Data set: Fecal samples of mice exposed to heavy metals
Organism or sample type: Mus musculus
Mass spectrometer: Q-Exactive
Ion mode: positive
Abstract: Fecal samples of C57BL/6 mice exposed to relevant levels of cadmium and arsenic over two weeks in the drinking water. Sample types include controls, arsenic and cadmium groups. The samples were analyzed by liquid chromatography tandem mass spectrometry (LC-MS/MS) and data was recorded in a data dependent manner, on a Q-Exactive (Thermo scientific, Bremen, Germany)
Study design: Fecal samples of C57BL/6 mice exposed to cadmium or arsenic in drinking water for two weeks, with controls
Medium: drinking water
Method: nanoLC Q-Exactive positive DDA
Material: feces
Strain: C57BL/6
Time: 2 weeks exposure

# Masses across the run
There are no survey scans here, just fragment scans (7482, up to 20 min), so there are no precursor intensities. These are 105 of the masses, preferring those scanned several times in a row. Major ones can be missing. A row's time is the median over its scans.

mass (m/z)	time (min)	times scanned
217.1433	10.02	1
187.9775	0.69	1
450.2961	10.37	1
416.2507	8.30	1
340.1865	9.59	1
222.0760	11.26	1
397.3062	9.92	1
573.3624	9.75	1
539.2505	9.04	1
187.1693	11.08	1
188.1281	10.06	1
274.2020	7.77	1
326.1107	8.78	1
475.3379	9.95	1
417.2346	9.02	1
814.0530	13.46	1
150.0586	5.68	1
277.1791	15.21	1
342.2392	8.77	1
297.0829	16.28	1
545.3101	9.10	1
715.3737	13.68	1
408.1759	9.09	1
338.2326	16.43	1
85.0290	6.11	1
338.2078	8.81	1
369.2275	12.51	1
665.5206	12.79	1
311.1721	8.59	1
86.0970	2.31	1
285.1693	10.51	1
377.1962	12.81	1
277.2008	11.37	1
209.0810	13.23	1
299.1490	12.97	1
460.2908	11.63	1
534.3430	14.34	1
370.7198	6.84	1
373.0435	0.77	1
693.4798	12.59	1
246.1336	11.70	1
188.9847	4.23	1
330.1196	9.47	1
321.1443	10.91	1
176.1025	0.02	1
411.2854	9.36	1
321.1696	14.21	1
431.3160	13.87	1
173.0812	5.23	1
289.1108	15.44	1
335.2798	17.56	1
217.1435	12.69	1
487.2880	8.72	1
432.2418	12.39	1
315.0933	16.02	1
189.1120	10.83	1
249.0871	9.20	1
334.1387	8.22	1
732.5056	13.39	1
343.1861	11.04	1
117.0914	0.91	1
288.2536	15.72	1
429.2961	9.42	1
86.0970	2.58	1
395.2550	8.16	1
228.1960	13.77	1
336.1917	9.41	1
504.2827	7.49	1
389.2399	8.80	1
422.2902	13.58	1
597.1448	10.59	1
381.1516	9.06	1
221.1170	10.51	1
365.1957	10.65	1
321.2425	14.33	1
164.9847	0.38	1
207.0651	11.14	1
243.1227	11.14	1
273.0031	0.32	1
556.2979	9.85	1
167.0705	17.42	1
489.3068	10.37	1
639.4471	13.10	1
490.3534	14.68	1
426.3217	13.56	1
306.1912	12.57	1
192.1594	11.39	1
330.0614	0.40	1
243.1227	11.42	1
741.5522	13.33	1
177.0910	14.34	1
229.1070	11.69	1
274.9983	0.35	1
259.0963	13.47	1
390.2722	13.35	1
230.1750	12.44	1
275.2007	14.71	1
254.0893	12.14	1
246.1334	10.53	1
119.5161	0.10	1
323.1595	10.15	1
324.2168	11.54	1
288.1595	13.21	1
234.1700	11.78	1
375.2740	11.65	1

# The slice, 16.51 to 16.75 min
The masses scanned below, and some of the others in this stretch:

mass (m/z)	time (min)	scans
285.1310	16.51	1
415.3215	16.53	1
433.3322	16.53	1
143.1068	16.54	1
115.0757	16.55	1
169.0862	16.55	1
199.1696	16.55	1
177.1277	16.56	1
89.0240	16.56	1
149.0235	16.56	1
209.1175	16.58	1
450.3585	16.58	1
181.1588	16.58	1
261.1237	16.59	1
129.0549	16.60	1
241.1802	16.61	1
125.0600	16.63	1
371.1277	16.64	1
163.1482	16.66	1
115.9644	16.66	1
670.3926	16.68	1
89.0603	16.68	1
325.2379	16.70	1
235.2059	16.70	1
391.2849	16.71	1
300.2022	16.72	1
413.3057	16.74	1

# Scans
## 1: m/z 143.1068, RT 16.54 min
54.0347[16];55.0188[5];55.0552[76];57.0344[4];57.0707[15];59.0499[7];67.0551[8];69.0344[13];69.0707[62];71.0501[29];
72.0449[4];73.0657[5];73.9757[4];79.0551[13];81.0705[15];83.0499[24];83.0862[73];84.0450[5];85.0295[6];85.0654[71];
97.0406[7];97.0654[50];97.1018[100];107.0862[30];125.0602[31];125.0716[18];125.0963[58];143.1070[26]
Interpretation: C8H15O2+; most likely C8H14O2 as [M+H]+. No structure assigned.
Annotated peaks: m/z 143.1070 precursor; m/z 125.0963 C8H13O+; m/z 107.0862 C8H11+; m/z 97.1018 C7H13+; m/z 97.0654 C6H9O+; m/z 85.0654 C5H9O+; m/z 85.0295 C4H5O2+; m/z 83.0862 C6H11+; m/z 83.0499 C5H7O+; m/z 81.0705 C6H9+; m/z 79.0551 C6H7+; m/z 73.0657 C4H9O+; m/z 71.0501 C4H7O+; m/z 69.0707 C5H9+; m/z 69.0344 C4H5O+; m/z 67.0551 C5H7+; m/z 59.0499 C3H7O+; m/z 57.0707 C4H9+; m/z 55.0552 C4H7+; m/z 55.0188 C3H3O+

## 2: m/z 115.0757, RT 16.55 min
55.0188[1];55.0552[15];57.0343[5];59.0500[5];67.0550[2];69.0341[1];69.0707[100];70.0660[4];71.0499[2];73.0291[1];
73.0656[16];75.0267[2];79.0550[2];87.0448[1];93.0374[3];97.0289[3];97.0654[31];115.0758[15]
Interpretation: C6H11O2+; most likely C6H10O2 as [M+H]+. No structure assigned. Likely class: Lactones.
Annotated peaks: m/z 115.0758 precursor; m/z 97.0654 C6H9O+; m/z 73.0656 C4H9O+; m/z 69.0707 C5H9+; m/z 59.0500 C3H7O+; m/z 57.0343 C3H5O+; m/z 55.0552 C4H7+

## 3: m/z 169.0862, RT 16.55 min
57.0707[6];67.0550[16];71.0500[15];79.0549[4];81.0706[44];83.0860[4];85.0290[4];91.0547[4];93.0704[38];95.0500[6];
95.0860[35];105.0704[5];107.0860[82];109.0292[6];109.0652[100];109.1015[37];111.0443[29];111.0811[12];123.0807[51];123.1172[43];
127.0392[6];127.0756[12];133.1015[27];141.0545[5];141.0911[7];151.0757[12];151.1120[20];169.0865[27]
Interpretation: Ion formula C9H13O3+; adduct and structure open.
Annotated peaks: m/z 169.0865 precursor; m/z 151.0757 C9H11O2+; m/z 141.0911 C8H13O2+; m/z 141.0545 C7H9O3+; m/z 127.0756 C7H11O2+; m/z 127.0392 C6H7O3+; m/z 123.0807 C8H11O+; m/z 111.0811 C7H11O+; m/z 111.0443 C6H7O2+; m/z 109.0652 C7H9O+; m/z 109.0292 C6H5O2+; m/z 107.0860 C8H11+; m/z 105.0704 C8H9+; m/z 95.0860 C7H11+; m/z 95.0500 C6H7O+; m/z 93.0704 C7H9+; m/z 85.0290 C4H5O2+; m/z 83.0860 C6H11+; m/z 81.0706 C6H9+; m/z 71.0500 C4H7O+; m/z 67.0550 C5H7+; m/z 57.0707 C4H9+

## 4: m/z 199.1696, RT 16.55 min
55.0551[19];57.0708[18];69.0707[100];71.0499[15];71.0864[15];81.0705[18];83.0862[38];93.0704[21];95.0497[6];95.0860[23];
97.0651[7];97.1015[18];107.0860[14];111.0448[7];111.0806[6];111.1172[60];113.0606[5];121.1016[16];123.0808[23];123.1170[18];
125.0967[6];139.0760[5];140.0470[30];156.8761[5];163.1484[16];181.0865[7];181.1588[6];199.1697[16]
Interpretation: Ion formula C12H23O2+; adduct and structure open.
Annotated peaks: m/z 199.1697 precursor; m/z 181.1588 C12H21O+; m/z 163.1484 C12H19+; m/z 125.0967 C8H13O+; m/z 123.1170 C9H15+; m/z 121.1016 C9H13+; m/z 113.0606 C6H9O2+; m/z 111.1172 C8H15+; m/z 111.0806 C7H11O+; m/z 107.0860 C8H11+; m/z 97.1015 C7H13+; m/z 97.0651 C6H9O+; m/z 95.0860 C7H11+; m/z 95.0497 C6H7O+; m/z 93.0704 C7H9+; m/z 83.0862 C6H11+; m/z 81.0705 C6H9+; m/z 71.0864 C5H11+; m/z 71.0499 C4H7O+; m/z 69.0707 C5H9+; m/z 57.0708 C4H9+; m/z 55.0551 C4H7+

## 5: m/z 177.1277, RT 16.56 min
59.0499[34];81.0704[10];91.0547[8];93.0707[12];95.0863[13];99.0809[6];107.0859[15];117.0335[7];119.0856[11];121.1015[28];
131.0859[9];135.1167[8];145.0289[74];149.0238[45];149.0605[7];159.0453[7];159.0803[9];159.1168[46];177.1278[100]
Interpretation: Ion formula C12H17O+; adduct and structure open.
Annotated peaks: m/z 177.1278 precursor; m/z 159.1168 C12H15+; m/z 135.1167 C10H15+; m/z 131.0859 C10H11+; m/z 121.1015 C9H13+; m/z 119.0856 C9H11+; m/z 107.0859 C8H11+; m/z 99.0809 C6H11O+; m/z 95.0863 C7H11+; m/z 93.0707 C7H9+; m/z 91.0547 C7H7+; m/z 81.0704 C6H9+; m/z 59.0499 C3H7O+

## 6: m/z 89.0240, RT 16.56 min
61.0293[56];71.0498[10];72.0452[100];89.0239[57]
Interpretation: Best ion formula, uncertain: C3H5O3+. May be an in-source fragment.

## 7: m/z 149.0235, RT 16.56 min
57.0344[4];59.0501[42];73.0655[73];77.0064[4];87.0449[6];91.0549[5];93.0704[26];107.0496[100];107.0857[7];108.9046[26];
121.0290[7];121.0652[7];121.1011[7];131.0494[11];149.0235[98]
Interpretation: Best ion formula, uncertain: C8H5O3+. The call may need more than this one scan. Much of the strong signal is not assigned to this ion.

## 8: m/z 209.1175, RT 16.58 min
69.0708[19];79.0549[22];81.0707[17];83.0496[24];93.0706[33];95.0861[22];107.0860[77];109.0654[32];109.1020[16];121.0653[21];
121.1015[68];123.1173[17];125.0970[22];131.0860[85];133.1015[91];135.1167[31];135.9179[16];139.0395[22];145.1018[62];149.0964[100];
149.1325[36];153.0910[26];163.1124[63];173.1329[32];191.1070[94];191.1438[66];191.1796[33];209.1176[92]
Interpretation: Ion formula C12H17O3+; adduct and structure open.
Annotated peaks: m/z 209.1176 precursor; m/z 191.1070 C12H15O2+; m/z 163.1124 C11H15O+; m/z 153.0910 C9H13O2+; m/z 149.0964 C10H13O+; m/z 145.1018 C11H13+; m/z 139.0395 C7H7O3+; m/z 135.1167 C10H15+; m/z 133.1015 C10H13+; m/z 131.0860 C10H11+; m/z 125.0970 C8H13O+; m/z 123.1173 C9H15+; m/z 121.1015 C9H13+; m/z 121.0653 C8H9O+; m/z 109.1020 C8H13+; m/z 109.0654 C7H9O+; m/z 107.0860 C8H11+; m/z 95.0861 C7H11+; m/z 93.0706 C7H9+; m/z 83.0496 C5H7O+; m/z 81.0707 C6H9+; m/z 79.0549 C6H7+; m/z 69.0708 C5H9+

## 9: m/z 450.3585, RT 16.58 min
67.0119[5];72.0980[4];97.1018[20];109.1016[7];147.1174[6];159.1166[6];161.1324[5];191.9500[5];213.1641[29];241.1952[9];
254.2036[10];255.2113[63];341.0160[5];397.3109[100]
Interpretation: Ion formula C27H48NO4+; adduct and structure open. Likely class: Steroids and steroid derivatives.
Annotated peaks: m/z 397.3109 C27H41O2+; m/z 241.1952 C18H25+; m/z 213.1641 C16H21+; m/z 161.1324 C12H17+; m/z 159.1166 C12H15+; m/z 147.1174 C11H15+; m/z 109.1016 C8H13+; m/z 97.1018 C7H13+
Candidates for C27H44O4 [M+NH4]+, with the chance of each: 3beta,7alpha-Dihydroxy-5-cholestenoate, CC(CCCC(C)C1CCC2C3C(O)C=C4CC(O)CCC4(C)C3CCC12C)C(=O)O (0.05); 3beta,4beta-dihydroxycholest-5-en-26-oate, CC(CCCC(C)C1CCC2C3CC=C4C(O)C(O)CCC4(C)C3CCC12C)C(=O)O (0.04); 3alpha,12alpha-Dihydroxy-5beta-cholest-24-en-26-oic acid, CC(=CCCC(C)C1CCC2C3CCC4CC(O)CCC4(C)C3CC(O)C12C)C(=O)O (0.04); other (0.87)

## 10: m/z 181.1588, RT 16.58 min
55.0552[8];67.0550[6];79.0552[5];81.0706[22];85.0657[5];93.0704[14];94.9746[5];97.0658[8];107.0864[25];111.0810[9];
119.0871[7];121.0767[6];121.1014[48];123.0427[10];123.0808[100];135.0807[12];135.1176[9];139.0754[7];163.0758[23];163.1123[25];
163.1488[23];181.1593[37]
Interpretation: Ion formula C12H21O+; adduct and structure open.
Annotated peaks: m/z 181.1593 precursor; m/z 163.1488 C12H19+; m/z 135.1176 C10H15+; m/z 123.0808 C8H11O+; m/z 121.1014 C9H13+; m/z 111.0810 C7H11O+; m/z 107.0864 C8H11+; m/z 97.0658 C6H9O+; m/z 93.0704 C7H9+; m/z 85.0657 C5H9O+; m/z 81.0706 C6H9+; m/z 79.0552 C6H7+; m/z 67.0550 C5H7+; m/z 55.0552 C4H7+

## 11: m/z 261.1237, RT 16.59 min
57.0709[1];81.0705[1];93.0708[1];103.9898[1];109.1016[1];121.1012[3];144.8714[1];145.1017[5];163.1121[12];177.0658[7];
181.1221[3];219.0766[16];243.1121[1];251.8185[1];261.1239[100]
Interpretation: Best ion formula, uncertain: C14H17N2O3+.
Annotated peaks: m/z 261.1239 precursor; m/z 219.0766 C11H11N2O3+; m/z 177.0658 C9H9N2O2+; m/z 163.1121 C11H15O+; m/z 145.1017 C11H13+; m/z 121.1012 C9H13+; m/z 109.1016 C8H13+; m/z 93.0708 C7H9+; m/z 81.0705 C6H9+; m/z 57.0709 C4H9+
Candidates for C14H16N2O3 [M+H]+, with the chance of each: 3-methyl-N-(2-methyl-1,3-dioxoisoindol-5-yl)butanamide, CC(C)CC(=O)Nc1ccc2c(c1)C(=O)N(C)C2=O (0.09); Cc1c(C(=O)CC(C)C)[n+]([O-])c2ccccc2[n+]1[O-] (0.05); other (0.86)

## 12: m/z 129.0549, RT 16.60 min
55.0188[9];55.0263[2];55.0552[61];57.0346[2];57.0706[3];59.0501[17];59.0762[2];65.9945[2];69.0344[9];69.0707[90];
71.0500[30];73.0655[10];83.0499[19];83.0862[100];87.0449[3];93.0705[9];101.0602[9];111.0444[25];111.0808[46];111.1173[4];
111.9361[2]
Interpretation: C6H9O3+; most likely C6H8O3 as [M+H]+. No structure assigned.
Annotated peaks: m/z 111.0444 C6H7O2+; m/z 101.0602 C5H9O2+; m/z 83.0499 C5H7O+; m/z 73.0655 C4H9O+; m/z 71.0500 C4H7O+; m/z 69.0344 C4H5O+; m/z 59.0501 C3H7O+; m/z 55.0552 C4H7+; m/z 55.0188 C3H3O+

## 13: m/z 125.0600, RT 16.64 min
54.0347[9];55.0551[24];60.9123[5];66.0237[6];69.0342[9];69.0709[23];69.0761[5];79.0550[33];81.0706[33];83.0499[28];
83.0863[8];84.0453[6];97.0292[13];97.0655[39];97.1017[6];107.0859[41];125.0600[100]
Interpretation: Ion formula C7H9O2+; adduct and structure open.
Annotated peaks: m/z 125.0600 precursor; m/z 97.0655 C6H9O+; m/z 97.0292 C5H5O2+; m/z 83.0499 C5H7O+; m/z 81.0706 C6H9+; m/z 79.0550 C6H7+; m/z 69.0709 C5H9+; m/z 69.0342 C4H5O+; m/z 55.0551 C4H7+

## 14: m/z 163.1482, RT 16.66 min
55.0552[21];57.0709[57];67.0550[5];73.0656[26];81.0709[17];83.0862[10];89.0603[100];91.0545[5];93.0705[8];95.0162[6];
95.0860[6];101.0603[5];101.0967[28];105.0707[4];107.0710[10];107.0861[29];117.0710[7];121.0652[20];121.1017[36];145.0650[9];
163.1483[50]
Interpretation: Best ion formula, uncertain: C12H19+. May be an in-source fragment.

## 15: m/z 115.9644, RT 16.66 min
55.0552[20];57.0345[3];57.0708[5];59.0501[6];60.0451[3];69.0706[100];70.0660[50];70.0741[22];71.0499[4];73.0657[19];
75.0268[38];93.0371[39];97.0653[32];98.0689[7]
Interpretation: Formula: undetermined. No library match.

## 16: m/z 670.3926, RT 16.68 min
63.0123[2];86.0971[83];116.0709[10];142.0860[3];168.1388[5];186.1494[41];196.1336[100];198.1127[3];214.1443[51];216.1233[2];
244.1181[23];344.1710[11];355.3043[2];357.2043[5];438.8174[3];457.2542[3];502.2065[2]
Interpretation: Ion formula C33H56N3O11+; adduct and structure open. Likely class: Peptidomimetics.
Annotated peaks: m/z 357.2043 C17H29N2O6+; m/z 344.1710 C16H26NO7+; m/z 244.1181 C11H18NO5+; m/z 214.1443 C11H20NO3+; m/z 196.1336 C11H18NO2+; m/z 186.1494 C10H20NO2+; m/z 168.1388 C10H18NO+; m/z 116.0709 C5H10NO2+; m/z 86.0971 C5H12N+

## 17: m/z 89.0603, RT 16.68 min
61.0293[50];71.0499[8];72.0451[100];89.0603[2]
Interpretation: Best ion formula, uncertain: C4H9O2+. May be an in-source fragment. Much of the strong signal is not assigned to this ion.

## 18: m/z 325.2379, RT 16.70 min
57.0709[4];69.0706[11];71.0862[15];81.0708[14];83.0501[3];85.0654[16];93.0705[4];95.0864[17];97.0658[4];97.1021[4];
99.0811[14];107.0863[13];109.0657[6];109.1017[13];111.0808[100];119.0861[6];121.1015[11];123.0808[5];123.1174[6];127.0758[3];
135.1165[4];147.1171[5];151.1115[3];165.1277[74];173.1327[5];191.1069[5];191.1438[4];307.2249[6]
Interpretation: C19H33O4+; most likely C19H32O4 as [M+H]+. No structure assigned.
Annotated peaks: m/z 191.1438 C13H19O+; m/z 173.1327 C13H17+; m/z 165.1277 C11H17O+; m/z 147.1171 C11H15+; m/z 123.1174 C9H15+; m/z 123.0808 C8H11O+; m/z 121.1015 C9H13+; m/z 119.0861 C9H11+; m/z 111.0808 C7H11O+; m/z 109.1017 C8H13+; m/z 109.0657 C7H9O+; m/z 107.0863 C8H11+; m/z 99.0811 C6H11O+; m/z 97.0658 C6H9O+; m/z 95.0864 C7H11+; m/z 85.0654 C5H9O+; m/z 81.0708 C6H9+; m/z 71.0862 C5H11+; m/z 69.0706 C5H9+; m/z 57.0709 C4H9+

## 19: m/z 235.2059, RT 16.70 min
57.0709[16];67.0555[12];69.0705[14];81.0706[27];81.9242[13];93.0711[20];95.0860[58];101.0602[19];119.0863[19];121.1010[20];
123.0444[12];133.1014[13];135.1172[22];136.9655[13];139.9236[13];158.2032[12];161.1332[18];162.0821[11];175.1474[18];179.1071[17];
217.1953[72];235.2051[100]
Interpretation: Ion formula C16H27O+; adduct and structure open.
Annotated peaks: m/z 235.2051 precursor; m/z 217.1953 C16H25+; m/z 161.1332 C12H17+; m/z 135.1172 C10H15+; m/z 133.1014 C10H13+; m/z 121.1010 C9H13+; m/z 119.0863 C9H11+; m/z 95.0860 C7H11+; m/z 93.0711 C7H9+; m/z 81.0706 C6H9+; m/z 69.0705 C5H9+; m/z 67.0555 C5H7+; m/z 57.0709 C4H9+

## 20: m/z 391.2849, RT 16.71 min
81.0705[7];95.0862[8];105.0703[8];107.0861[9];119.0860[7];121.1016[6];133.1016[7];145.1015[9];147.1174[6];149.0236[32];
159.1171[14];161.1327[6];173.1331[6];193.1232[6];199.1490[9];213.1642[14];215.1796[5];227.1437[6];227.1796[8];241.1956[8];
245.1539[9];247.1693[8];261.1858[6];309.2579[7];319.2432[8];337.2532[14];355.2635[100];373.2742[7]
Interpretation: C24H40O5, seen as [M+H-H2O]+. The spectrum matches cholic acid, CC(CCC(=O)O)C1CCC2C3C(O)CC4CC(O)CCC4(C)C3CC(O)C12C (MSI level 2). Ambiguous: 1,3,12-Trihydroxycholan-24-oic acid (CC(CCC(=O)O)C1CCC2C3CCC4CC(O)CC(O)C4(C)C3CC(O)C12C) fits too. Belongs to Lipids and lipid-like molecules / Steroids and steroid derivatives.
Annotated peaks: m/z 373.2742 C24H37O3+; m/z 355.2635 C24H35O2+; m/z 337.2532 C24H33O+; m/z 319.2432 C24H31+; m/z 309.2579 C23H33+; m/z 245.1539 C16H21O2+; m/z 241.1956 C18H25+; m/z 227.1796 C17H23+; m/z 215.1796 C16H23+; m/z 213.1642 C16H21+; m/z 199.1490 C15H19+; m/z 193.1232 C12H17O2+; m/z 173.1331 C13H17+; m/z 161.1327 C12H17+; m/z 159.1171 C12H15+; m/z 149.0236 C8H5O3+; m/z 147.1174 C11H15+; m/z 145.1015 C11H13+; m/z 133.1016 C10H13+; m/z 121.1016 C9H13+; m/z 119.0860 C9H11+; m/z 107.0861 C8H11+; m/z 105.0703 C8H9+; m/z 95.0862 C7H11+; m/z 81.0705 C6H9+

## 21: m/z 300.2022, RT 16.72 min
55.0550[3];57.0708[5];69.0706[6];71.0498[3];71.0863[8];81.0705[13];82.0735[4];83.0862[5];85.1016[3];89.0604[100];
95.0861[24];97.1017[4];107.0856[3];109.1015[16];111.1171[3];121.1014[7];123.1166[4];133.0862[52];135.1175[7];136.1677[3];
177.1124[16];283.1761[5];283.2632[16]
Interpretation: [M+NH4]+ of C12H26O7, probably Hexaethylene glycol, OCCOCCOCCOCCOCCOCCO. Likely class: Organooxygen compounds.
Annotated peaks: m/z 283.1761 C12H27O7+; m/z 135.1175 C10H15+; m/z 133.0862 C6H13O3+ (piece *CCOCCOCCO); m/z 121.1014 C9H13+; m/z 109.1015 C8H13+; m/z 95.0861 C7H11+; m/z 89.0604 C4H9O2+ (piece *CCOCCO); m/z 83.0862 C6H11+; m/z 81.0705 C6H9+; m/z 71.0863 C5H11+; m/z 69.0706 C5H9+; m/z 57.0708 C4H9+
Candidates for C12H26O7 [M+NH4]+, with the chance of each: Hexaethylene glycol, OCCOCCOCCOCCOCCOCCO (0.90); other (0.10)

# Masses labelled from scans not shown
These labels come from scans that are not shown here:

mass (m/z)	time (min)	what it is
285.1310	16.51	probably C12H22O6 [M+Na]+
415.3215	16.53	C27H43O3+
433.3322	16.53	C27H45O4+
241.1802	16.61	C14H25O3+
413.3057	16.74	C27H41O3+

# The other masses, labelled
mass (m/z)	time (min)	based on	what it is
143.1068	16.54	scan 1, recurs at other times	probably C8H14O2 [M+H]+ (perhaps background, or a peak's tail)
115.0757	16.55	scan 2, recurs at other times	probably C6H10O2 [M+H]+ (perhaps background, or a peak's tail)
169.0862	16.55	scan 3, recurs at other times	C9H13O3+ (perhaps background, or a peak's tail)
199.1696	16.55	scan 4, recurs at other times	C12H23O2+ (perhaps background, or a peak's tail)
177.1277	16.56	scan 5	C12H17O+
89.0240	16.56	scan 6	tentatively C3H5O3+
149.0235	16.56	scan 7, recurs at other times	tentatively C8H5O3+ (the spectrum may be mixed) (perhaps background, or a peak's tail)
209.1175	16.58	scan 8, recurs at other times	C12H17O3+ (perhaps background, or a peak's tail)
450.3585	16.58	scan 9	C27H48NO4+
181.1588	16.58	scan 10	C12H21O+
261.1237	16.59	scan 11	tentatively C14H17N2O3+
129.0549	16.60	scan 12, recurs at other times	probably C6H8O3 [M+H]+ (perhaps background, or a peak's tail)
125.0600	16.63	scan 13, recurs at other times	C7H9O2+ (perhaps background, or a peak's tail)
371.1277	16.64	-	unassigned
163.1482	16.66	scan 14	tentatively C12H19+
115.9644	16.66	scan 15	unassigned
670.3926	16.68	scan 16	C33H56N3O11+
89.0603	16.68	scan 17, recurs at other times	tentatively C4H9O2+ (the spectrum may be mixed) (perhaps background, or a peak's tail)
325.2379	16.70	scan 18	probably C19H32O4 [M+H]+
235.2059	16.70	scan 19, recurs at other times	C16H27O+ (perhaps background, or a peak's tail)
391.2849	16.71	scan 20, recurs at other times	putatively cholic acid or an isomer, C24H40O5 [M+H-H2O]+ (perhaps background, or a peak's tail)
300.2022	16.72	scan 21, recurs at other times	likely Hexaethylene glycol, C12H26O7 [M+NH4]+, usually a lab contaminant (perhaps background, or a peak's tail)